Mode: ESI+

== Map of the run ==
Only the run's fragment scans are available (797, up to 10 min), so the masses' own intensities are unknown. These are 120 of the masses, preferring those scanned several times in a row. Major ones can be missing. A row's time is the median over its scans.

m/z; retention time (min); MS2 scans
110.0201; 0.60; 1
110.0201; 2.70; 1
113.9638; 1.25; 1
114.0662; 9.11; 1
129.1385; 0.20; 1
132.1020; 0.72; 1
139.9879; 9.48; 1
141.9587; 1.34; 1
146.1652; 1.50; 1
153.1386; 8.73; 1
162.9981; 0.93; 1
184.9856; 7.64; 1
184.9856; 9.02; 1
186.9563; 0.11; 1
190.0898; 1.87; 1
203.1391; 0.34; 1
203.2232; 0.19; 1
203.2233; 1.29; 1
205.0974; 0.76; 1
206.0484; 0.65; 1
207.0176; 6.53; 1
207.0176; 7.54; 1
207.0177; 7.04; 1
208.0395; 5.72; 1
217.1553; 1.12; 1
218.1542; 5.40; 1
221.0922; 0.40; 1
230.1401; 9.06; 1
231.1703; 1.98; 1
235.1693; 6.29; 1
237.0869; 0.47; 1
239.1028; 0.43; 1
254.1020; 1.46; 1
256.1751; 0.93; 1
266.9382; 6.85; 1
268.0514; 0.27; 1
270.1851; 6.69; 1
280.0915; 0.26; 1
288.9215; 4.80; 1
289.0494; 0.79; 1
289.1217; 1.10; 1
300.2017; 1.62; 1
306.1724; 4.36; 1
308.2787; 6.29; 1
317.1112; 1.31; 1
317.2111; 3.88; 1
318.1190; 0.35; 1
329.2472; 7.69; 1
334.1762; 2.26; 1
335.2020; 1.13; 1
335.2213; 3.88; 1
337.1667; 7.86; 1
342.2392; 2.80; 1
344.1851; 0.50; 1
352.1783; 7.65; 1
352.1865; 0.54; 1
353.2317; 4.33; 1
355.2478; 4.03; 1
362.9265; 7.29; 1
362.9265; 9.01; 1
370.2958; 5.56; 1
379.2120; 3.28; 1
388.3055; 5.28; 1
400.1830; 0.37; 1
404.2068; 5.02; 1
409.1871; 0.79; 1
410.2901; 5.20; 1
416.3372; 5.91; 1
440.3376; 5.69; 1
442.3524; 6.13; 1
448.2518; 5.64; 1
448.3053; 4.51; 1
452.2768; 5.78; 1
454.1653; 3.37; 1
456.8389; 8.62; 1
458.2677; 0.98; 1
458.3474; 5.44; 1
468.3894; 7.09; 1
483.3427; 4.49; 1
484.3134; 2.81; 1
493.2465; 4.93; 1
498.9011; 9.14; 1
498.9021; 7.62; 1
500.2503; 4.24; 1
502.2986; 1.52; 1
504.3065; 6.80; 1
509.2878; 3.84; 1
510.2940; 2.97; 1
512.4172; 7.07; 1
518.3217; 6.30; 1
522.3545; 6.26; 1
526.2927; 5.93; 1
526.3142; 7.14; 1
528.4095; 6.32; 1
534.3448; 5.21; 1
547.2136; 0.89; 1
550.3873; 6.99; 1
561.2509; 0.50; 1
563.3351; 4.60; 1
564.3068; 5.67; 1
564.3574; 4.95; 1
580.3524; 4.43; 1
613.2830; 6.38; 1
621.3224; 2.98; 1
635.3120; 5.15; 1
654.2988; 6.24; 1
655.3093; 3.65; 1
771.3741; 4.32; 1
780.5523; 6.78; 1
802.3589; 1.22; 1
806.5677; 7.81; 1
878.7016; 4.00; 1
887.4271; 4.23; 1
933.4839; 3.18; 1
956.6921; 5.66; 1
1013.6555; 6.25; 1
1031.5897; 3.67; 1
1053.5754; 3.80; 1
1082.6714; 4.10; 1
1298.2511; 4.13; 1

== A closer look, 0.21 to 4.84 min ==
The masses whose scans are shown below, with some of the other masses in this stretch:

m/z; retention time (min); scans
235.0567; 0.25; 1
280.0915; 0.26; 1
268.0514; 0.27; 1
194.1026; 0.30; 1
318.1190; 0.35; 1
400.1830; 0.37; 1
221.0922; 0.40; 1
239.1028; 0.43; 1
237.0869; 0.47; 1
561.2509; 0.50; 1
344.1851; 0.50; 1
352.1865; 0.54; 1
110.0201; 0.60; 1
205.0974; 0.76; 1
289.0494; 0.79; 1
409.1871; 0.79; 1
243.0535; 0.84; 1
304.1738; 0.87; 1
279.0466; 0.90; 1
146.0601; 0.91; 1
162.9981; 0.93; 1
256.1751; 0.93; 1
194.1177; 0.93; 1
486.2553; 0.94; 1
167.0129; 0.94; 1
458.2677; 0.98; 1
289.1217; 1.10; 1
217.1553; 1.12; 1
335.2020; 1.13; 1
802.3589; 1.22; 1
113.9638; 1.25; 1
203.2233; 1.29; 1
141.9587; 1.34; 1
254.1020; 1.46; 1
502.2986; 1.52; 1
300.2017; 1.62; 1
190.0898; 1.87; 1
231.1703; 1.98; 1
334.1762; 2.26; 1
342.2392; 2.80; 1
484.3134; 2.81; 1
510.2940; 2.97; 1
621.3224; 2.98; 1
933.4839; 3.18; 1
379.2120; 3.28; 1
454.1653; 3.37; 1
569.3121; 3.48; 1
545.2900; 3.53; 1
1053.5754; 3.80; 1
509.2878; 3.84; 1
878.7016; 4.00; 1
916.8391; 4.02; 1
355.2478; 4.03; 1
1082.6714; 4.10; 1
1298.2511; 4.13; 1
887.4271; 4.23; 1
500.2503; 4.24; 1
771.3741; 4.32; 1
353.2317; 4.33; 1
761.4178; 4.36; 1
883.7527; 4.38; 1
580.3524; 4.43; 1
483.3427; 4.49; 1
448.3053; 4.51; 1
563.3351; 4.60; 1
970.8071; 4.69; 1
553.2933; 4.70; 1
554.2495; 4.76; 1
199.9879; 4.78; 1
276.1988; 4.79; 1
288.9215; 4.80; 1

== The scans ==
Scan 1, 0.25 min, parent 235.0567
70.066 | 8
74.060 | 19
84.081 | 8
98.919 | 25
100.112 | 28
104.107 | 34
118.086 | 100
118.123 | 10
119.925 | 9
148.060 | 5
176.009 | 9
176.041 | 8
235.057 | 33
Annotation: Ion formula probably C6H13KN4NaO2+. This ion alone may not settle the call. Confidence 0.87.
Annotated peaks: 70.066 C4H8N+ (loss of C2H5KN3NaO2) | 74.060 C3H8NO+ (loss of C3H5KN3NaO) | 84.081 C5H10N+ (loss of CH3KN3NaO2) | 118.086 C5H12NO2+ (loss of CHKN3Na) | 176.009 C5H8KNNaO2+ (loss of CH5N3) | 235.057 C6H13KN4NaO2+ precursor

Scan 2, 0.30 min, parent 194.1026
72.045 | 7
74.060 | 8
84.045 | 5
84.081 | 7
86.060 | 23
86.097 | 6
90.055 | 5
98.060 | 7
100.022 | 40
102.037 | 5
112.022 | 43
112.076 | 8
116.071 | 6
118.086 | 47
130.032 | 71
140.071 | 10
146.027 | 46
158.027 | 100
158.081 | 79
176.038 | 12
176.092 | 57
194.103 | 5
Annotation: Likely formula C7H15NO5 ([M+H]+, ion C7H16NO5+). Much of the strong signal is not assigned to this ion.

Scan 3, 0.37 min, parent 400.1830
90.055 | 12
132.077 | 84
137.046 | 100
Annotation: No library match. Ranked ion formulas (unconfirmed): C16H26N5O7+, score 0.21. Low-mass fragments fit 137.046 C5H5N4O+, 90.055 C3H8NO2+.

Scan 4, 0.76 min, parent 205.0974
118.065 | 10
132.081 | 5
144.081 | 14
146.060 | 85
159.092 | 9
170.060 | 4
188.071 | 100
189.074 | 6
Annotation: Level 2: Tryptophan | C11H12N2O2 | [M+H]+ | NC(Cc1c[nH]c2ccccc12)C(=O)O Ambiguous: O=C(O)CNCc1c[nH]c2ccccc12 fits too. Class: Organoheterocyclic compounds / Indoles and derivatives.
Annotated peaks: 118.065 C8H8N+ (loss of C3H5NO2) | 132.081 C9H10N+ (loss of C2H3NO2) | 144.081 C10H10N+ (loss of CH3NO2) | 146.060 C9H8NO+ (loss of C2H5NO) | 159.092 C10H11N2+ (loss of CH2O2) | 170.060 C11H8NO+ (loss of H2O + NH3) | 188.071 C11H10NO2+ (loss of NH3)

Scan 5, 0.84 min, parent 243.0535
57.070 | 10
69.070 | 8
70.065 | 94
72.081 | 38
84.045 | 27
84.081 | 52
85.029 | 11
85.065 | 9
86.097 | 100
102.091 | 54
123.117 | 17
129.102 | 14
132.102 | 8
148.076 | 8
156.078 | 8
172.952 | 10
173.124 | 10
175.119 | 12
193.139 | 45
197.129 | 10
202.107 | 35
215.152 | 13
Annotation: Appears at about the same time as scan 4, and the two masses fit one molecule, C11H12N2O2, as [M+H]+ there and [M+K]+ here. Going by this scan only: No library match. Ranked ion formulas (unconfirmed): C10H12ClN2O3+, score 0.15. Low-mass fragments fit 85.065 C5H9O+, 85.029 C4H5O2+, 84.081 C5H10N+, 84.045 C4H6NO+, 72.081 C4H10N+, 70.065 C4H8N+, 69.070 C5H9+, 57.070 C4H9+. Possible markers: 84.081 (lysine or pipecolate immonium), 84.045 (glutamate or glutamine fragment), 70.065 (proline immonium).

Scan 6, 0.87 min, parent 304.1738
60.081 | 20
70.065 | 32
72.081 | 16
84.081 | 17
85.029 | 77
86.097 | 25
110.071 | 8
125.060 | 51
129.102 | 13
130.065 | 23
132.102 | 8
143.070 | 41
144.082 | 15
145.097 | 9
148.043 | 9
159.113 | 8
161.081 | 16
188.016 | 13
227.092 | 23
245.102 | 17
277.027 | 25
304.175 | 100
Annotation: A weak lead: CAR 7:1;O2, C14H25NO6, [M+H]+. Confidence 0.59.
Annotated peaks: 60.081 C3H10N+ | 70.065 C4H8N+ | 72.081 C4H10N+ | 84.081 C5H10N+ | 85.029 C4H5O2+ | 86.097 C5H12N+ | 125.060 C7H9O2+ (loss of C7H17NO4) | 130.065 C9H8N+ | 132.102 C6H14NO2+ (loss of C8H12O4) | 143.070 C7H11O3+ (loss of C7H15NO3) | 144.082 C10H10N+ | 161.081 C7H13O4+ (loss of C7H13NO2) | 227.092 C11H15O5+ | 245.102 C11H17O6+ (loss of C3H9N) | 304.175 C14H26NO6+ precursor

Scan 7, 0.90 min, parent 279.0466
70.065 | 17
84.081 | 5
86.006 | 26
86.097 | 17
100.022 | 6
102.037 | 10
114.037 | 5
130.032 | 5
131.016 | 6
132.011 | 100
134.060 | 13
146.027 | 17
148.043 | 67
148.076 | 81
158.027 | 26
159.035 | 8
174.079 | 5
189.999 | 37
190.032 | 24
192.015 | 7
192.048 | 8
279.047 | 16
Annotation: Likely formula C9H14N2O4S2 ([M+H]+, ion C9H15N2O4S2+). Confidence 0.80.
Annotated peaks: 70.065 C4H8N+ | 84.081 C5H10N+ (loss of C4H5NO4S2) | 86.006 C3H4NS+ (loss of C6H11NO4S) | 86.097 C5H12N+ (loss of C4H3NO4S2) | 100.022 C4H6NS+ (loss of C5H9NO4S) | 102.037 C4H8NS+ (loss of C5H7NO4S) | 114.037 C5H8NS+ (loss of C4H7NO4S) | 130.032 C5H8NOS+ (loss of C4H7NO3S) | 131.016 C5H7O2S+ (loss of C4H8N2O2S) | 132.011 C4H6NO2S+ (loss of C5H9NO2S) | 134.060 C8H8NO+ | 146.027 C5H8NO2S+ (loss of C4H7NO2S) | 148.043 C5H10NO2S+ (loss of C4H5NO2S) | 148.076 C9H10NO+ | 158.027 C6H8NO2S+ (loss of C3H7NO2S) | 189.999 C6H8NO2S2+ (loss of C3H7NO2) | 192.015 C6H10NO2S2+ (loss of C3H5NO2) | 279.047 C9H15N2O4S2+ precursor
Chance of each structure for C9H14N2O4S2 [M+H]+: O=C(O)C1CSC(CC2NC(C(=O)O)CS2)N1 (in silico) (0.20) | none of these (0.80)

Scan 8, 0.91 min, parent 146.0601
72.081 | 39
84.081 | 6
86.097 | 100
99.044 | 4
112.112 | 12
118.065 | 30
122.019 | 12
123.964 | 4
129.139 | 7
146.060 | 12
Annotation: Composition C9H8NO+; not identified further. Much of the strong signal is not assigned to this ion.

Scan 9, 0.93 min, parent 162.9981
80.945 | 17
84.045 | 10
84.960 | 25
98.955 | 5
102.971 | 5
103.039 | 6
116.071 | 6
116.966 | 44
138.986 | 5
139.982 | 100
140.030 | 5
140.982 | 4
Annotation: Reads as inorganic or metal-containing ion. A better scan would help confirm this. Confidence 0.78.

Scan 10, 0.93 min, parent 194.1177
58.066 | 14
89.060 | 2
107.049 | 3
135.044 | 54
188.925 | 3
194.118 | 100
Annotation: [M]+ of C11H16NO2; best candidate, uncertain: (4-carboxyphenyl)methyl-trimethylazanium, C[N+](C)(C)Cc1ccc(C(=O)O)cc1. Confidence 0.56.
Annotated peaks: 58.066 C3H8N+ (loss of C8H8O2) | 107.049 C7H7O+ (loss of C4H9NO) | 135.044 C8H7O2+ (loss of C3H9N) | 194.118 C11H16NO2+ precursor
Chance of each structure for C11H16NO2 [M]+: (4-carboxyphenyl)methyl-trimethylazanium, C[N+](C)(C)Cc1ccc(C(=O)O)cc1 (0.56) | (3-carboxyphenyl)methyl-trimethylazanium, C[N+](C)(C)Cc1cccc(C(=O)O)c1 (0.06) | none of these (0.38)

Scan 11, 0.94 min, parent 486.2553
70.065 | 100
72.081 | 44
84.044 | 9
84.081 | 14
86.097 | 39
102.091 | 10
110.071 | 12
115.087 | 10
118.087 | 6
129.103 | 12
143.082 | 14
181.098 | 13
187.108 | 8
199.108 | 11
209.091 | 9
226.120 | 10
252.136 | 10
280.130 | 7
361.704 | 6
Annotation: Ion formula probably C21H36N5O8+. A better scan would help confirm this. Confidence 0.72.
Annotated peaks: 70.065 C4H8N+ | 72.081 C4H10N+ | 84.044 C4H6NO+ | 84.081 C5H10N+ | 86.097 C5H12N+ | 102.091 C5H12NO+ | 110.071 C5H8N3+ | 115.087 C5H11N2O+ | 118.087 C5H12NO2+ | 129.103 C6H13N2O+ | 143.082 C6H11N2O2+ | 181.098 C9H13N2O2+ | 187.108 C8H15N2O3+ | 199.108 C9H15N2O3+ | 209.091 C10H13N2O3+ | 226.120 C10H16N3O3+ | 280.130 C13H18N3O4+

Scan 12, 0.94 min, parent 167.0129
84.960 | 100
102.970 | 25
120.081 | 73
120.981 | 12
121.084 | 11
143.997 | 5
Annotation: Reads as calcium adduct ion (CaC5H7N2O2+). Confidence 0.86.

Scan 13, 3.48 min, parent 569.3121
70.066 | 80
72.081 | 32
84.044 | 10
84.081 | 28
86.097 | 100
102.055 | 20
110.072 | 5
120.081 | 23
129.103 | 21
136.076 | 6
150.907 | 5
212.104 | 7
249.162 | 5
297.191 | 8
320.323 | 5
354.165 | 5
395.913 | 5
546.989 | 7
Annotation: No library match. Formula: undetermined. Low-mass fragments fit 136.076 C8H10NO+, 129.103 C6H13N2O+, 120.081 C8H10N+, 102.055 C4H8NO2+, 86.097 C5H12N+, 84.081 C5H10N+, 84.044 C4H6NO+, 72.081 C4H10N+, 70.066 C4H8N+. Possible markers: 120.081 (phenylalanine immonium), 86.097 (leucine or isoleucine immonium), 84.081 (lysine or pipecolate immonium).

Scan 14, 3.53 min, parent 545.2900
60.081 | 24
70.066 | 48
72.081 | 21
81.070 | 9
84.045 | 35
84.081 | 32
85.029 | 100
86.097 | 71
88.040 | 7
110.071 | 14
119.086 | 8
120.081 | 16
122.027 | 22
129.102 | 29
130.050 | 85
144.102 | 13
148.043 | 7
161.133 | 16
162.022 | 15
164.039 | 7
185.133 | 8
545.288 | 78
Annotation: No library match. Formula: undetermined. Low-mass fragments fit 161.133 C12H17+, 144.102 C7H14NO2+, 130.050 C5H8NO3+, 129.102 C6H13N2O+, 120.081 C8H10N+, 119.086 C9H11+, 110.071 C5H8N3+, 88.040 C3H6NO2+, 86.097 C5H12N+, 85.029 C4H5O2+, 84.081 C5H10N+, 84.045 C4H6NO+, 81.070 C6H9+, 72.081 C4H10N+, 70.066 C4H8N+, 60.081 C3H10N+. Possible markers: 120.081 (phenylalanine immonium), 86.097 (leucine or isoleucine immonium), 85.029 (the acylcarnitine marker).

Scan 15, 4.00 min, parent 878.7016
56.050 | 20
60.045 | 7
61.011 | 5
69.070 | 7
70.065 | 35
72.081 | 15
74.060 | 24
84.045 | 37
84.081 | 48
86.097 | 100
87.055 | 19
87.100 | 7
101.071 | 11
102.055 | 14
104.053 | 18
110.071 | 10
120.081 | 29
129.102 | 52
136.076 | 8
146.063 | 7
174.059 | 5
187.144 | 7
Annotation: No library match. Formula: undetermined. Low-mass fragments fit 136.076 C8H10NO+, 129.102 C6H13N2O+, 120.081 C8H10N+, 110.071 C5H8N3+, 102.055 C4H8NO2+, 101.071 C4H9N2O+, 87.055 C3H7N2O+, 86.097 C5H12N+, 84.081 C5H10N+, 84.045 C4H6NO+, 74.060 C3H8NO+, 72.081 C4H10N+, 70.065 C4H8N+, 69.070 C5H9+, 60.045 C2H6NO+, 56.050 C3H6N+. Possible markers: 120.081 (phenylalanine immonium), 86.097 (leucine or isoleucine immonium), 84.081 (lysine or pipecolate immonium).

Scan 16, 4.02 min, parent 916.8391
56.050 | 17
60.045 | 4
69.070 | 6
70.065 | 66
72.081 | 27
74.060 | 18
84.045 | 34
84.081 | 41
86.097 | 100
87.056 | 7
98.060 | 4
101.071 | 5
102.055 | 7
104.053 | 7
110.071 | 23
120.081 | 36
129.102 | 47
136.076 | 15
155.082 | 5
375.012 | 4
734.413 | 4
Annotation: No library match. Formula: undetermined. Low-mass fragments fit 136.076 C8H10NO+, 129.102 C6H13N2O+, 120.081 C8H10N+, 110.071 C5H8N3+, 102.055 C4H8NO2+, 101.071 C4H9N2O+, 87.056 C3H7N2O+, 86.097 C5H12N+, 84.081 C5H10N+, 84.045 C4H6NO+, 74.060 C3H8NO+, 72.081 C4H10N+, 70.065 C4H8N+, 69.070 C5H9+, 56.050 C3H6N+. Possible markers: 136.076 (tyrosine immonium), 120.081 (phenylalanine immonium), 110.071 (histidine immonium).

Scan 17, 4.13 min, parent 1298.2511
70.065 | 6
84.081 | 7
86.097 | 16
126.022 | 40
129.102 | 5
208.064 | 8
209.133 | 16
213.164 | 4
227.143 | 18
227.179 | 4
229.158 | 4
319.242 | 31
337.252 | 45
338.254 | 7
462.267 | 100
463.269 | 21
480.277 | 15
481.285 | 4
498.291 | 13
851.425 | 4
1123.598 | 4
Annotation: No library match. Formula: undetermined. Low-mass fragments fit 86.097 C5H12N+, 84.081 C5H10N+, 70.065 C4H8N+. Possible markers: 86.097 (leucine or isoleucine immonium).

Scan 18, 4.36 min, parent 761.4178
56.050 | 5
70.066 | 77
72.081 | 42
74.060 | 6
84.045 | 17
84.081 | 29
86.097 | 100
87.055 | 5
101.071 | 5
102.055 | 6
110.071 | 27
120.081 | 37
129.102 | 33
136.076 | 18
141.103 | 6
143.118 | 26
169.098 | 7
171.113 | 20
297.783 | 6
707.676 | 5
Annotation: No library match. Formula: undetermined. Low-mass fragments fit 171.113 C8H15N2O2+, 143.118 C7H15N2O+, 141.103 C7H13N2O+, 136.076 C8H10NO+, 129.102 C6H13N2O+, 120.081 C8H10N+, 110.071 C5H8N3+, 102.055 C4H8NO2+, 101.071 C4H9N2O+, 87.055 C3H7N2O+, 86.097 C5H12N+, 84.081 C5H10N+, 84.045 C4H6NO+, 74.060 C3H8NO+, 72.081 C4H10N+, 70.066 C4H8N+, 56.050 C3H6N+. Possible markers: 136.076 (tyrosine immonium), 120.081 (phenylalanine immonium), 110.071 (histidine immonium).

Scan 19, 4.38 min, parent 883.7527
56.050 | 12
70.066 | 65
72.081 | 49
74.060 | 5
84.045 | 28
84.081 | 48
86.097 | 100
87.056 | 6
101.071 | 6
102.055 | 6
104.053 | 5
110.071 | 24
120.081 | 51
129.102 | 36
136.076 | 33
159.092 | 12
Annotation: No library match. Formula: undetermined. Low-mass fragments fit 159.092 C10H11N2+, 136.076 C8H10NO+, 129.102 C6H13N2O+, 120.081 C8H10N+, 110.071 C5H8N3+, 102.055 C4H8NO2+, 101.071 C4H9N2O+, 87.056 C3H7N2O+, 86.097 C5H12N+, 84.081 C5H10N+, 84.045 C4H6NO+, 74.060 C3H8NO+, 72.081 C4H10N+, 70.066 C4H8N+, 56.050 C3H6N+. Possible markers: 136.076 (tyrosine immonium), 120.081 (phenylalanine immonium), 110.071 (histidine immonium).

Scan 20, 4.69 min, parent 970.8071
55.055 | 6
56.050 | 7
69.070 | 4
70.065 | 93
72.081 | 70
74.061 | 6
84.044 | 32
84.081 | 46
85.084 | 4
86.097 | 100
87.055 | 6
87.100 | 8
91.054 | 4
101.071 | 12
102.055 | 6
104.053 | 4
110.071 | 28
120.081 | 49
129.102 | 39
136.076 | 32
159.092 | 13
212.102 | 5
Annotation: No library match. Formula: undetermined. Low-mass fragments fit 159.092 C10H11N2+, 136.076 C8H10NO+, 129.102 C6H13N2O+, 120.081 C8H10N+, 110.071 C5H8N3+, 102.055 C4H8NO2+, 101.071 C4H9N2O+, 87.055 C3H7N2O+, 86.097 C5H12N+, 84.081 C5H10N+, 84.044 C4H6NO+, 74.061 C3H8NO+, 72.081 C4H10N+, 70.065 C4H8N+, 56.050 C3H6N+, 55.055 C4H7+. Possible markers: 136.076 (tyrosine immonium), 120.081 (phenylalanine immonium), 110.071 (histidine immonium).

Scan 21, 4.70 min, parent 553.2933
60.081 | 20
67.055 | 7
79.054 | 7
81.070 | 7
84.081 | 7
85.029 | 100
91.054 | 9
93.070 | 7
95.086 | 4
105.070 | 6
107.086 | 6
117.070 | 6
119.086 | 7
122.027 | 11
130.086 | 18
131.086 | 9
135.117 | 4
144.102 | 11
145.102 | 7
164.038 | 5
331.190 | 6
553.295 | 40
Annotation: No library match. Ranked ion formulas (unconfirmed): C28H45N2O7S+, score 0.15. Low-mass fragments fit 145.102 C11H13+, 144.102 C7H14NO2+, 131.086 C10H11+, 130.086 C6H12NO2+, 119.086 C9H11+, 117.070 C9H9+, 107.086 C8H11+, 105.070 C8H9+, 93.070 C7H9+, 91.054 C7H7+, 85.029 C4H5O2+, 84.081 C5H10N+, 81.070 C6H9+, 79.054 C6H7+, 67.055 C5H7+, 60.081 C3H10N+. Possible markers: 85.029 (the acylcarnitine marker).

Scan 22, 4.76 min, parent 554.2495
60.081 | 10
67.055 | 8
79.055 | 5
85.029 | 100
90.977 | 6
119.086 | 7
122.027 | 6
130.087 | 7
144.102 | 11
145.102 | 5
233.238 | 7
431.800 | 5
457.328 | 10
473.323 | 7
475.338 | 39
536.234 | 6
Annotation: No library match. Formula: undetermined. Low-mass fragments fit 145.102 C11H13+, 144.102 C7H14NO2+, 130.087 C6H12NO2+, 119.086 C9H11+, 85.029 C4H5O2+, 67.055 C5H7+, 60.081 C3H10N+. Possible markers: 85.029 (the acylcarnitine marker).

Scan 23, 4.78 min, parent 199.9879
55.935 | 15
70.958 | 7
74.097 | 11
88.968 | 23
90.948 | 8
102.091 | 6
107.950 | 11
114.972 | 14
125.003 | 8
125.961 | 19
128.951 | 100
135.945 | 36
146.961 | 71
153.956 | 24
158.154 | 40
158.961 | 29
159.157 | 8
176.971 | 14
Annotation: Reads as inorganic or metal-containing ion. Confidence 0.80.

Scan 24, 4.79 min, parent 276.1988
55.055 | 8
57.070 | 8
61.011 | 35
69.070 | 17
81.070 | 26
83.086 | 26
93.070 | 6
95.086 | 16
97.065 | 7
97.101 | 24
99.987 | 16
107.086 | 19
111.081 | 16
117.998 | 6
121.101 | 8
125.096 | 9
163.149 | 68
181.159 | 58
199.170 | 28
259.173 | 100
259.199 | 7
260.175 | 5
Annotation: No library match. Ranked ion formulas (unconfirmed): C14H30NO2S+, score 0.78. If right, neutral C14H29NO2S, [M+H]+. Assuming C14H30NO2S+: assigned ions: 259.173 C14H27O2S+, 199.170 C12H23O2+, 181.159 C12H21O+, 163.149 C12H19+, 125.096 C8H13O+, 121.101 C9H13+, 111.081 C7H11O+, 107.086 C8H11+, 97.101 C7H13+, 97.065 C6H9O+, 95.086 C7H11+, 93.070 C7H9+, 83.086 C6H11+, 81.070 C6H9+, 69.070 C5H9+, 61.011 C2H5S+, 57.070 C4H9+, 55.055 C4H7+. Neutral losses: NH3 to 259.173.

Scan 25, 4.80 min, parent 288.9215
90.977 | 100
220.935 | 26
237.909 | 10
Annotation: Reads as inorganic or metal-containing ion. Confidence 0.80.

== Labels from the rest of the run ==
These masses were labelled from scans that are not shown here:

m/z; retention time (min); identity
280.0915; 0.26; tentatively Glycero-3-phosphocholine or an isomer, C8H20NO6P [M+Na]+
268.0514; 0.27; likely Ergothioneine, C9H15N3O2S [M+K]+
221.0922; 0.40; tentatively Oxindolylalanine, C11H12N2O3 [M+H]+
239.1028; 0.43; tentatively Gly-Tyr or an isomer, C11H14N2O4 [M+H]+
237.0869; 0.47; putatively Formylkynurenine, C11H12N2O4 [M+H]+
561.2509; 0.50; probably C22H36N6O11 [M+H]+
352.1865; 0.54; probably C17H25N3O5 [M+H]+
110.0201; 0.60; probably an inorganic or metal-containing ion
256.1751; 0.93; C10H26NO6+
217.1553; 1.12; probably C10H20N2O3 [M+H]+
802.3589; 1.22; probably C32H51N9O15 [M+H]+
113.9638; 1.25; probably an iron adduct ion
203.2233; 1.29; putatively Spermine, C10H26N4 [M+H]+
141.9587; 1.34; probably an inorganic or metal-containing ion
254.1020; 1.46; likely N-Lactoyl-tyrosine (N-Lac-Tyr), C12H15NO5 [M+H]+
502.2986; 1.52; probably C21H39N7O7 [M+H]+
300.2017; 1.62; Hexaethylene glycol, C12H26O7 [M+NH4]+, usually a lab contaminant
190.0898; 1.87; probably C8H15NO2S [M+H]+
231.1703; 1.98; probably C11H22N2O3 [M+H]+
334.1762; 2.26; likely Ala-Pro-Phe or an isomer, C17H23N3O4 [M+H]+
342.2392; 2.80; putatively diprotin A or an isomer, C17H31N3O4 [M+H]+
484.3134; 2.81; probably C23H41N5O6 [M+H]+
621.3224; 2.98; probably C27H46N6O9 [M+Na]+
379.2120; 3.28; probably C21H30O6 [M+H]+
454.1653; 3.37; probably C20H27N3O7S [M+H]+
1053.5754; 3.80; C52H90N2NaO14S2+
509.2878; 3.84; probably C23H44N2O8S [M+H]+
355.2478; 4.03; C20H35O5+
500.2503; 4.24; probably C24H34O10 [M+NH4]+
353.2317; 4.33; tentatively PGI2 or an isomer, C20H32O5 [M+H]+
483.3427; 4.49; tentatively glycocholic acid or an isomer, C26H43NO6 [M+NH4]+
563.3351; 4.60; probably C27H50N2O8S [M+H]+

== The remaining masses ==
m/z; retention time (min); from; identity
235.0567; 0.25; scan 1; tentatively C6H13KN4NaO2+
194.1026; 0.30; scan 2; probably C7H15NO5 [M+H]+ (the spectrum may be mixed)
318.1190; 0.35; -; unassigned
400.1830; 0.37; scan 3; unassigned
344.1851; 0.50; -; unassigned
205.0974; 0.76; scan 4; putatively Tryptophan or an isomer, C11H12N2O2 [M+H]+
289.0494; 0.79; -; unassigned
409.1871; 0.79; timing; probably [2M+H]+ of the molecule that gives 205.0974 (putatively Tryptophan or an isomer)
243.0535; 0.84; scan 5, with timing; probably [M+K]+ of the molecule that gives 205.0974 (putatively Tryptophan or an isomer)
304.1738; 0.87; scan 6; tentatively CAR 7:1;O2, C14H25NO6 [M+H]+
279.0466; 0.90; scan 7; probably C9H14N2O4S2 [M+H]+
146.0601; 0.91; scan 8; probably C9H8NO+ (the spectrum may be mixed)
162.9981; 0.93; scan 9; probably an inorganic or metal-containing ion
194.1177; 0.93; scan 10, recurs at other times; tentatively (4-carboxyphenyl)methyl-trimethylazanium, C11H16NO2 [M]+, usually a lab contaminant (perhaps background, or a peak's tail)
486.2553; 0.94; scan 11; tentatively C21H36N5O8+
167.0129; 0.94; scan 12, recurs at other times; probably a calcium adduct ion (perhaps background, or a peak's tail)
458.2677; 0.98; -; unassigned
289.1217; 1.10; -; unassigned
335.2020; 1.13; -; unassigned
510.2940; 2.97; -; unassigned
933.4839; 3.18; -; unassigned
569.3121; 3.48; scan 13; unassigned
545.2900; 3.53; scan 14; unassigned
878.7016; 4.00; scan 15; unassigned
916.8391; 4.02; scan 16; unassigned
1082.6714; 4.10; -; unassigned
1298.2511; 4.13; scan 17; unassigned
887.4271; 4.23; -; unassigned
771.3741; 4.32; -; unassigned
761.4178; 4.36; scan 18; unassigned
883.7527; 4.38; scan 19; unassigned
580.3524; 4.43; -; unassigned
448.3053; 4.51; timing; probably [M+H-H2O]+ of the molecule that gives 483.3427 (tentatively glycocholic acid or an isomer)
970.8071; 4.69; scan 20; unassigned
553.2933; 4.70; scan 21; unassigned
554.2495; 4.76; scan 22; unassigned
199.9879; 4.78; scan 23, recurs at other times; probably an inorganic or metal-containing ion (perhaps background, or a peak's tail)
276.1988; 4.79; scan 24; unassigned
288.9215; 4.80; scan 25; probably an inorganic or metal-containing ion

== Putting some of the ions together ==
- At 0.76 min, 3 masses probably come from one molecule, putatively Tryptophan or an isomer (C11H12N2O2): 205.0974 [M+H]+, 243.0535 [M+K]+ and 409.1871 [2M+H]+.
- At 4.49 min, 2 masses probably come from one molecule, tentatively glycocholic acid or an isomer (C26H43NO6): 483.3427 [M+NH4]+ and 448.3053 [M+H-H2O]+.